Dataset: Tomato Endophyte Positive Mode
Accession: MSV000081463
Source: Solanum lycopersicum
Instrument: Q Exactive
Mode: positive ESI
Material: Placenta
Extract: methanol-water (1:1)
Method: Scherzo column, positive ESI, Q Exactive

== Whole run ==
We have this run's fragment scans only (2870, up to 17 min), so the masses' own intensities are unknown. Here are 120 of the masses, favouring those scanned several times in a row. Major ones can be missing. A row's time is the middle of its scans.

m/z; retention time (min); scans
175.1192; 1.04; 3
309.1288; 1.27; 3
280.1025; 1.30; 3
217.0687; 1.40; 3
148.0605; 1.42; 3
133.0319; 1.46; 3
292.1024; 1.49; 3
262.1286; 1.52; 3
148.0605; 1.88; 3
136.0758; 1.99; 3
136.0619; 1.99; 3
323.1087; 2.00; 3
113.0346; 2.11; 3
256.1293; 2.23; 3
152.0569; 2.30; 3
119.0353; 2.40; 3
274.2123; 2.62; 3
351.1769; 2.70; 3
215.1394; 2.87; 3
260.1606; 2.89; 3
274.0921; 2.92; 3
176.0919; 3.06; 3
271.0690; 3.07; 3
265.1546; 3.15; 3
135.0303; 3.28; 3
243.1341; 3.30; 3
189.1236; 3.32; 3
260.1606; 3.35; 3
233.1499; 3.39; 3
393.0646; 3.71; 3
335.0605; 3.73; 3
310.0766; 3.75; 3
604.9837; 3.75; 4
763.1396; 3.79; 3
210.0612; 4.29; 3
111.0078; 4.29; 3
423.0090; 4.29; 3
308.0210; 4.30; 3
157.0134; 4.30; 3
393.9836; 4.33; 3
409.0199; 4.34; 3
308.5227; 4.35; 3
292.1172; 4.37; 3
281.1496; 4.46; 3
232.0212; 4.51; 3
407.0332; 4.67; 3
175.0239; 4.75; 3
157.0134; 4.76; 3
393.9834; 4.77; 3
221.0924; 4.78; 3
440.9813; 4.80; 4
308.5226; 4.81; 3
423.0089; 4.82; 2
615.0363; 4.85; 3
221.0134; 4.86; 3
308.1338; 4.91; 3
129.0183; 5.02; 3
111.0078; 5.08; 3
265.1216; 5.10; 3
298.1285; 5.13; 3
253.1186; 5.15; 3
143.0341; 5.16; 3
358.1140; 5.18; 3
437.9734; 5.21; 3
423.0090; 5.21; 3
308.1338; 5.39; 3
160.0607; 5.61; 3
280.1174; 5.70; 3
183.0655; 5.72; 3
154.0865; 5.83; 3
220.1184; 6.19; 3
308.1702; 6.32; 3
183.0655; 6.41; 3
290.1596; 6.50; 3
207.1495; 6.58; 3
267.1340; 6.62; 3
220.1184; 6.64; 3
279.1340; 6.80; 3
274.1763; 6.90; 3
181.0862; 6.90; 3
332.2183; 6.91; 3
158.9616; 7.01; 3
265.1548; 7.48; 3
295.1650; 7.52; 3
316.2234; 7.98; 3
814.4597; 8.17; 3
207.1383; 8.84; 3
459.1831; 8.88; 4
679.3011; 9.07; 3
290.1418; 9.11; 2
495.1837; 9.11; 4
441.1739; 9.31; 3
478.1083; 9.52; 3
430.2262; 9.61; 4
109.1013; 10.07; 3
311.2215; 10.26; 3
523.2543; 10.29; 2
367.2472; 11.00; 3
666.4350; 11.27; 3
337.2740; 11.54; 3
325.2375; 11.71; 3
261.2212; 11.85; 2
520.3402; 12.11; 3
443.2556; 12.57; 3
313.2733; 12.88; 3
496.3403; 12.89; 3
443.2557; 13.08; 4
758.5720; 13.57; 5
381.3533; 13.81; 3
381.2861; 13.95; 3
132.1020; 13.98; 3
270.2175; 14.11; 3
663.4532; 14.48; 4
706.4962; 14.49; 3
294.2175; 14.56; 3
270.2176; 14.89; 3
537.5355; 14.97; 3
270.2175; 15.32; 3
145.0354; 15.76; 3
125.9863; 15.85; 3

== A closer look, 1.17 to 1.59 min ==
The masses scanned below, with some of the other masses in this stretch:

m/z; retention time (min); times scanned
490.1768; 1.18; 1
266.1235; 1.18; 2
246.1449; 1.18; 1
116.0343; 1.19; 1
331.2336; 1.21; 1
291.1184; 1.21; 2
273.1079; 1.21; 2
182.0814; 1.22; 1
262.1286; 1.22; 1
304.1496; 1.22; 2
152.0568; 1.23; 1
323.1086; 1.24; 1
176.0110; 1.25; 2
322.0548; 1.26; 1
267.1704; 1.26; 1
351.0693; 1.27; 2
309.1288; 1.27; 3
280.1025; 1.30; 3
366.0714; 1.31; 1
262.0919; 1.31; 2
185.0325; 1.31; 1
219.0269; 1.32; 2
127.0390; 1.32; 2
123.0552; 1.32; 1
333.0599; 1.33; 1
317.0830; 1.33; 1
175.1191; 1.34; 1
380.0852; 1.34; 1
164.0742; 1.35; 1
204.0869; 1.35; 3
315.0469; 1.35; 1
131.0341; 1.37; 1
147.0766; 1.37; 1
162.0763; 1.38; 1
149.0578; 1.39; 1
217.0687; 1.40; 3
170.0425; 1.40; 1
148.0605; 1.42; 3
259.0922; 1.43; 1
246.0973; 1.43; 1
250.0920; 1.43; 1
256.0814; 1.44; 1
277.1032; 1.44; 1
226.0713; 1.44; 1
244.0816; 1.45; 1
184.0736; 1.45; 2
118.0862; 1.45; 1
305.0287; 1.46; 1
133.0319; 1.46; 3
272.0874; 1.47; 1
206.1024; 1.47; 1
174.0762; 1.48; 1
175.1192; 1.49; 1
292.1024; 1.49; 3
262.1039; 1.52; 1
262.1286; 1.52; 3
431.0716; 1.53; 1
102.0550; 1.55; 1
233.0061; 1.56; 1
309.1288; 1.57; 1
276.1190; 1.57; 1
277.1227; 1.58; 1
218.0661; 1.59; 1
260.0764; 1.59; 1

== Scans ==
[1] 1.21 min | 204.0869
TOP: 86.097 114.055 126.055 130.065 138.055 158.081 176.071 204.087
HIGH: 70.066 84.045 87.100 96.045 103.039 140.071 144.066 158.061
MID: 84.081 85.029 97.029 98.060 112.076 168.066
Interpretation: Assigned product ions: 158.081 C7H12NO3+, 138.055 C7H8NO2+. Ion formula C8H14NO5+; adduct and structure open. (p = 0.99).
Candidates, with the chance of each:
- 0.18 CN(C=O)C1C(O)OC(CO)C(O)C1O as [M+H-H2O]+
- 0.06 CC1=NC2C(O1)OC(CO)C(O)C2O as [M+H]+
- 0.04 N-acetylglucosamine, CC(=O)NC1C(O)OC(CO)C(O)C1O as [M+H-H2O]+
- 0.72 something else

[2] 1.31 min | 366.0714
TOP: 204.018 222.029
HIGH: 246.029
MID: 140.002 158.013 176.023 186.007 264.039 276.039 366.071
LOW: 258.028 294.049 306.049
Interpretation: Likely metal adduct ion. (p = 0.74)

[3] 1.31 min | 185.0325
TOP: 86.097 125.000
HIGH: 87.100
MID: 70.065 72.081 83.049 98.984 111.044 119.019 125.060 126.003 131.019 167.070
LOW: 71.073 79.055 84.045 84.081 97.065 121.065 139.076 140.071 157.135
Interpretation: Best ion formula, uncertain: C5H10KN2O3+. Another ion of the same compound would help confirm this.

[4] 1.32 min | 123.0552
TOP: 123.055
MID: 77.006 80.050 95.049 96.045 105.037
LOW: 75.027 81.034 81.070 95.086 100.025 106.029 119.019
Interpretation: Losses from the precursor: HCN to 96.045, HNCO to 80.050. Assigned ions: 106.029 C6H4NO+, 96.045 C5H6NO+, 80.050 C5H6N+. C6H6N2O, seen as [M+H]+; assigned to Nicotinamide, NC(=O)c1cccnc1.

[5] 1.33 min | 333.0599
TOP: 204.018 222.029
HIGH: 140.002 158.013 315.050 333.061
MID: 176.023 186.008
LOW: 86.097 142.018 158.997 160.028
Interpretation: Likely metal adduct ion. (p = 0.72)

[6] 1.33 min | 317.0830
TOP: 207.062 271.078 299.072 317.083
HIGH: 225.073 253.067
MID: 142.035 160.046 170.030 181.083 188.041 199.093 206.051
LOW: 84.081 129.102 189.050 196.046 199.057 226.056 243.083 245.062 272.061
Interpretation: Losses from the precursor: H2O to 299.072, CH2O2 to 271.078, CH2O2 + H2O to 253.067, C5H7NO3 to 188.041.

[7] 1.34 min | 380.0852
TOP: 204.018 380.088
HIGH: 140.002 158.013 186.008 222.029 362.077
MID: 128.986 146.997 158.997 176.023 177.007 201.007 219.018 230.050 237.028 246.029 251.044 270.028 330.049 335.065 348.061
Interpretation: Unassigned.

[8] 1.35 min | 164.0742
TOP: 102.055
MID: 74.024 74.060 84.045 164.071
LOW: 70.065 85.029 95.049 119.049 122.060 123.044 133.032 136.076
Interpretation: Peaks explained: 102.055 C4H8NO2+, 74.060 C3H8NO+. Ion formula C6H14NO2S+; adduct and structure open. (p = 1.00) Class: Carboxylic acids and derivatives.

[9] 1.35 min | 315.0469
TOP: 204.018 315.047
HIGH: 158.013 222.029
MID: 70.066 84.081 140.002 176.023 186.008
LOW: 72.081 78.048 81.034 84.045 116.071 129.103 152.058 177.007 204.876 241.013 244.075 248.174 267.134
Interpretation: Fragments with one fitting formula: 84.081 C5H10N+, 70.066 C4H8N+.

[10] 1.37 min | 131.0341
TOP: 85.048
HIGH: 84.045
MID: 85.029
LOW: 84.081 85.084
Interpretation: Losses from the precursor: CH2O2 to 85.029. Ion C5H7O4+, likely [M+H]+ of C5H6O4; structure open. Some main peaks are unassigned, so the spectrum may be mixed.

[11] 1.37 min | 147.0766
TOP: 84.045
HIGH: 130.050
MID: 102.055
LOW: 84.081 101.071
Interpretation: Assigned product ions: 130.050 C5H8NO3+, 84.045 C4H6NO+. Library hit: Glutamine; C5H10N2O3; [M+H]+; N=C(O)CCC(N)C(=O)O. Class: Organic acids and derivatives / Carboxylic acids and derivatives.

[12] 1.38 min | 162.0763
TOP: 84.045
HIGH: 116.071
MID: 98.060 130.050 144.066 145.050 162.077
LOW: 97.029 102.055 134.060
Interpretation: Neutral losses: CH4O (methanol) to 130.050, CH2O2 (formic acid (or H2O + CO)) to 116.071. Glutamic acid gamma methyl ester, C6H11NO4, [M+H]+, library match (level 2). SMILES COC(=O)CCC(N)C(=O)O No standard was run, so an isomer is possible.

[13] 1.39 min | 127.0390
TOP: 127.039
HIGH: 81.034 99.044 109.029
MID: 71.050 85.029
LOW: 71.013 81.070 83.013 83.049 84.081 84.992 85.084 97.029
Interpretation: Fragments: 109.029 C6H5O2+, 99.044 C5H7O2+, 81.034 C5H5O+. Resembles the [M+H]+ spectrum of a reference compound (Cc1cc(O)c(C)o1, m/z 113.0597); the precursor differs by +O -H2. That gives C6H6O3 ([M+H]+). Reads as CH2 oxidized to a carbonyl. Treat the relationship as a lead only.

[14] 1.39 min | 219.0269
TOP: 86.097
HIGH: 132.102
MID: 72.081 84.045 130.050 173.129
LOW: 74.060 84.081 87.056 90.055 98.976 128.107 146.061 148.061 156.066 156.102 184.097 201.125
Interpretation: Fragments with one fitting formula: 130.050 C5H8NO3+, 84.045 C4H6NO+.

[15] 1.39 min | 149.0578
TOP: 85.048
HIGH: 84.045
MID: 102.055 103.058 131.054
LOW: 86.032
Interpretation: Best ion formula, uncertain: C7H10NaO2+. Another ion of the same compound would help confirm this. Some main peaks are unassigned, so the spectrum may be mixed.

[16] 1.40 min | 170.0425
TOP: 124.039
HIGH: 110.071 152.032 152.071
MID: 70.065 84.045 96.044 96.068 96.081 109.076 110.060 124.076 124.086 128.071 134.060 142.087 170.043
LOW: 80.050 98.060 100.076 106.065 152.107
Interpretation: Losses from the precursor: H2O to 152.032. Ion formula C5H9NNaO4+; adduct and structure open. A better scan would help confirm this.

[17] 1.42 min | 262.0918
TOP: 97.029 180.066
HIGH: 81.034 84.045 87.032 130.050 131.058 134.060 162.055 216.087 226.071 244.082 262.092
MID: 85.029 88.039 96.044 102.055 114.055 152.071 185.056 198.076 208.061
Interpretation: Fragments: 226.071 C10H12NO5+, 180.066 C9H10NO3+, 97.029 C5H5O2+. Ion formula C10H16NO7+; adduct and structure open. (p = 0.94)

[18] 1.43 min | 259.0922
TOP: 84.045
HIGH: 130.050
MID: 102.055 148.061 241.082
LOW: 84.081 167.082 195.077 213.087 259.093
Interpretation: Peaks explained: 241.082 C10H13N2O5+, 148.061 C5H10NO4+, 130.050 C5H8NO3+, 84.045 C4H6NO+. Ion formula C10H15N2O6+; adduct and structure open. (p = 1.00) Class: Carboxylic acids and derivatives.

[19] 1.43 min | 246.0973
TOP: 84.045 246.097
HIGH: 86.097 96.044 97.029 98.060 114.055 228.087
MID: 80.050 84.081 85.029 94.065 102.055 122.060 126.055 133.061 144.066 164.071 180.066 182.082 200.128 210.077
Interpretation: Peaks explained: 228.087 C10H14NO5+, 96.044 C5H6NO+, 84.045 C4H6NO+. Ion formula C10H16NO6+; adduct and structure open. (p = 0.99)

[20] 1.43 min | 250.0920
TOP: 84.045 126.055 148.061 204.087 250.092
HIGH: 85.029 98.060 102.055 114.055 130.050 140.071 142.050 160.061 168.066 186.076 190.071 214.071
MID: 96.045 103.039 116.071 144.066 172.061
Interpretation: Assigned ions: 204.087 C8H14NO5+, 148.061 C5H10NO4+, 130.050 C5H8NO3+, 126.055 C6H8NO2+, 98.060 C5H8NO+, 84.045 C4H6NO+. Ion C9H16NO7+, likely [M+H]+ of C9H15NO7; structure open. (p = 0.91). Class: Carboxylic acids and derivatives.
Candidates for C9H15NO7 [M+H]+, with the chance of each:
- 0.15 O=C(O)CCC(NCCC(O)C(=O)O)C(=O)O (in silico)
- 0.03 CC(N=CC1(O)OCC(O)C(O)C1O)C(=O)O
- 0.03 O=C(O)CCC(NCC(O)CC(=O)O)C(=O)O (in silico)
- 0.79 something else

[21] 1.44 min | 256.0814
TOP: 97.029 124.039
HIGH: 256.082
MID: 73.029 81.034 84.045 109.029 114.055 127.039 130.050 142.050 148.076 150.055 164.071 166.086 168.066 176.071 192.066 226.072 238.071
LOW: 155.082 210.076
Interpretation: Fragments: 238.071 C11H12NO5+, 124.039 C6H6NO2+, 97.029 C5H5O2+. Ion formula C11H14NO6+; adduct and structure open. (p = 0.99)

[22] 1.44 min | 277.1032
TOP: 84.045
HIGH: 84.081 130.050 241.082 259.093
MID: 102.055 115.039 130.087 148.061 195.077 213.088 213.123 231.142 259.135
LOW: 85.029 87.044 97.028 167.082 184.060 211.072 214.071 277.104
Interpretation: Assigned ions: 241.082 C10H13N2O5+, 130.050 C5H8NO3+, 84.081 C5H10N+, 84.045 C4H6NO+. Ion C10H17N2O7+, likely [M+H]+ of C10H16N2O7; structure open. (p = 0.90). Class: Carboxylic acids and derivatives.
Candidates for C10H16N2O7 [M+H]+, with the chance of each:
- 0.19 Glu-glu, NC(CCC(=O)O)C(=O)NC(CCC(=O)O)C(=O)O
- 0.04 .gamma.-Glutamyl-L-glutamic Acid, NC(CCC(=O)NC(CCC(=O)O)C(=O)O)C(=O)O
- 0.77 something else

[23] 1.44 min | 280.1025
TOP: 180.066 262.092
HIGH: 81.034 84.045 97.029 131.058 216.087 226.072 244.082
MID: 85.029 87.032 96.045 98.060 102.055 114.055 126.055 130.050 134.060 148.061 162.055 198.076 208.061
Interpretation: Peaks explained: 262.092 C10H16NO7+, 244.082 C10H14NO6+, 226.072 C10H12NO5+, 180.066 C9H10NO3+, 97.029 C5H5O2+, 84.045 C4H6NO+. Ion C10H18NO8+, likely [M+H]+ of C10H17NO8; structure open. (p = 0.98). Class: Carboxylic acids and derivatives.
Candidates for C10H17NO8 [M+H]+, with the chance of each:
- 0.07 O=C(O)CCC(NCC1(O)OCC(O)C1O)C(=O)O (in silico)
- 0.04 O=C(O)CCC(NCC(=O)C(O)C(O)CO)C(=O)O (in silico)
- 0.04 NC(CCC(=O)O)C(=O)OCC1OC(O)C(O)C1O
- 0.85 something else

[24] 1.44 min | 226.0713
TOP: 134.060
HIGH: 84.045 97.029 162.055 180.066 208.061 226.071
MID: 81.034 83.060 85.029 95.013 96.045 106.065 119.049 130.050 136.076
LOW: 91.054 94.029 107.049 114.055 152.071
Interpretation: Assigned ions: 208.061 C10H10NO4+, 180.066 C9H10NO3+, 162.055 C9H8NO2+, 134.060 C8H8NO+. Ion formula C10H12NO5+; adduct and structure open. (p = 1.00) Class: Carboxylic acids and derivatives.

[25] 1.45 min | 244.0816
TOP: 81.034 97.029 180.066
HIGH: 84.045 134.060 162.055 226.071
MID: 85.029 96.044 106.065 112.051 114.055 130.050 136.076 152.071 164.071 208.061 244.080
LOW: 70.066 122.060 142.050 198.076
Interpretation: Fragments: 226.071 C10H12NO5+, 180.066 C9H10NO3+, 134.060 C8H8NO+, 97.029 C5H5O2+, 84.045 C4H6NO+, 81.034 C5H5O+. Ion formula C10H14NO6+; adduct and structure open. (p = 0.99) Class: Carboxylic acids and derivatives.

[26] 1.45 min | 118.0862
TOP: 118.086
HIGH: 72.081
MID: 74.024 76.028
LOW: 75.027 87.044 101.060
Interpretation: Peaks explained: 101.060 C5H9O2+, 74.024 C2H4NO2+, 72.081 C4H10N+. Ion formula C5H12NO2+; adduct and structure open. (p = 1.00) Class: Carboxylic acids and derivatives.

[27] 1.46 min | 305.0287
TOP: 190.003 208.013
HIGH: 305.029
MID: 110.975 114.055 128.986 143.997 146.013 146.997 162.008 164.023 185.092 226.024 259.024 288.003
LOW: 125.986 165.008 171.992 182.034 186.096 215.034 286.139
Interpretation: Likely metal adduct ion. (p = 0.67)

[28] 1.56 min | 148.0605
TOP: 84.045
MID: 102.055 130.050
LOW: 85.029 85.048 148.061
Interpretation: Peaks explained: 130.050 C5H8NO3+, 102.055 C4H8NO2+, 85.029 C4H5O2+, 84.045 C4H6NO+. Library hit: glutamic acid; C5H9NO4; [M+H]+; O=C(O)C(N)CCC(=O)O. (Carboxylic acids and derivatives)

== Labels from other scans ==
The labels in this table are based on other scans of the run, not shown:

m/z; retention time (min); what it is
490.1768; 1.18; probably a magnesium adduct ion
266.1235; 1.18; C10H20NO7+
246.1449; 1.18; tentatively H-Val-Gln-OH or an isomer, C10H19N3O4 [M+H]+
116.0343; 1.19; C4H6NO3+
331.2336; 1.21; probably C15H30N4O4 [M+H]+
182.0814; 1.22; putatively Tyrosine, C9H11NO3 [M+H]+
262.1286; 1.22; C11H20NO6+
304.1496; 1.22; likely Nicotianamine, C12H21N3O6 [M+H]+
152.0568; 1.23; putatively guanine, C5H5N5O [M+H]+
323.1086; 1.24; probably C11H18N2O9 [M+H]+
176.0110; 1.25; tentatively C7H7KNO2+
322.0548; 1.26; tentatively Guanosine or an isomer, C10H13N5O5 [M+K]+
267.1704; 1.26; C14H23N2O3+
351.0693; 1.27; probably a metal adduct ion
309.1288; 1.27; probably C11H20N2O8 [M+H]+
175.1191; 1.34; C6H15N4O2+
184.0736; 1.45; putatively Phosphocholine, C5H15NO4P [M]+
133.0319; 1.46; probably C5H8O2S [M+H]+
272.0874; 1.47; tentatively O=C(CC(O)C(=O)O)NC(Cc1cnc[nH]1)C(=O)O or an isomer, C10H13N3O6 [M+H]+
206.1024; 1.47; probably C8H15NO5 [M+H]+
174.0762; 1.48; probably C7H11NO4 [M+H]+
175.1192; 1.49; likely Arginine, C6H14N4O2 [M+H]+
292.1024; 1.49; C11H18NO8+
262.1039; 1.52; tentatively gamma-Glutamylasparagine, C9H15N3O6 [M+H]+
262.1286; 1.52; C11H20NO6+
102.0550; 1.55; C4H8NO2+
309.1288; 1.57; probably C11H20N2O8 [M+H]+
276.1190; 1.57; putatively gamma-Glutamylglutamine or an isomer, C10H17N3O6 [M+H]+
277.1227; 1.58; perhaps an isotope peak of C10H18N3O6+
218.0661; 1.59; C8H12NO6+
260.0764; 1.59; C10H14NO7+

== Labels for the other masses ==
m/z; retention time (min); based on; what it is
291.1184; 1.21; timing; probably [M+H-H2O]+ of the molecule that gives 309.1288 (C11H20N2O8)
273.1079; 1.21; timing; probably [M+H-2H2O]+ of the molecule that gives 309.1288 (C11H20N2O8)
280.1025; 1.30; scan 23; probably C10H17NO8 [M+H]+
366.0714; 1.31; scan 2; probably a metal adduct ion
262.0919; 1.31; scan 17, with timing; probably [M+H-H2O]+ of the molecule that gives 280.1025 (C10H17NO8)
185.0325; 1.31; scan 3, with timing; probably [M+K]+ of the molecule that gives 147.0766 (putatively Glutamine)
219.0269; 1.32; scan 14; unknown
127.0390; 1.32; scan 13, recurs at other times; probably C6H6O3 [M+H]+ (perhaps background, or a peak's tail)
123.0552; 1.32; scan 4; likely Nicotinamide, C6H6N2O [M+H]+
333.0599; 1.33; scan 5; probably a metal adduct ion
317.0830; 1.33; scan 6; unknown
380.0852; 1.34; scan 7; unknown
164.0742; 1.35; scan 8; C6H14NO2S+
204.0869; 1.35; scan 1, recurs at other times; C8H14NO5+ (perhaps background, or a peak's tail)
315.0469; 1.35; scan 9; unknown
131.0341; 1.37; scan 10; probably C5H6O4 [M+H]+ (the spectrum may be mixed)
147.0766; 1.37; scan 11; putatively Glutamine, C5H10N2O3 [M+H]+
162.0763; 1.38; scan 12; putatively Glutamic acid gamma methyl ester, C6H11NO4 [M+H]+
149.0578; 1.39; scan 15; tentatively C7H10NaO2+ (the spectrum may be mixed)
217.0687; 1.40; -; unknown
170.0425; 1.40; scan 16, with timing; probably [M+Na]+ of the molecule that gives 148.0605 (putatively glutamic acid)
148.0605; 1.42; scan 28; putatively glutamic acid, C5H9NO4 [M+H]+
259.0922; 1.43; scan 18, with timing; probably [M+H-H2O]+ of the molecule that gives 277.1032 (C10H16N2O7)
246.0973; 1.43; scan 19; C10H16NO6+
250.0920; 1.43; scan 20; probably C9H15NO7 [M+H]+
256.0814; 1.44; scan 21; C11H14NO6+
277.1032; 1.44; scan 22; probably C10H16N2O7 [M+H]+
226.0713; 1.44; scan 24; C10H12NO5+
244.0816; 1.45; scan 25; C10H14NO6+
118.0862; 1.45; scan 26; C5H12NO2+
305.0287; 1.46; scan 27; probably a metal adduct ion
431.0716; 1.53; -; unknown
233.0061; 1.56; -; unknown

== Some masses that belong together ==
- At 1.27 min, 3 masses probably come from one molecule, C11H20N2O8: 309.1288 [M+H]+, 291.1184 [M+H-H2O]+ and 273.1079 [M+H-2H2O]+.
- At 1.30 min, 2 masses probably come from one molecule, C10H17NO8: 280.1025 [M+H]+ and 262.0919 [M+H-H2O]+.
- At 1.37 min, 2 masses probably come from one molecule, putatively Glutamine (C5H10N2O3): 147.0766 [M+H]+ and 185.0325 [M+K]+.
- At 1.42 min, 2 masses probably come from one molecule, putatively glutamic acid (C5H9NO4): 148.0605 [M+H]+ and 170.0425 [M+Na]+.
- At 1.44 min, 2 masses probably come from one molecule, C10H16N2O7: 277.1032 [M+H]+ and 259.0922 [M+H-H2O]+.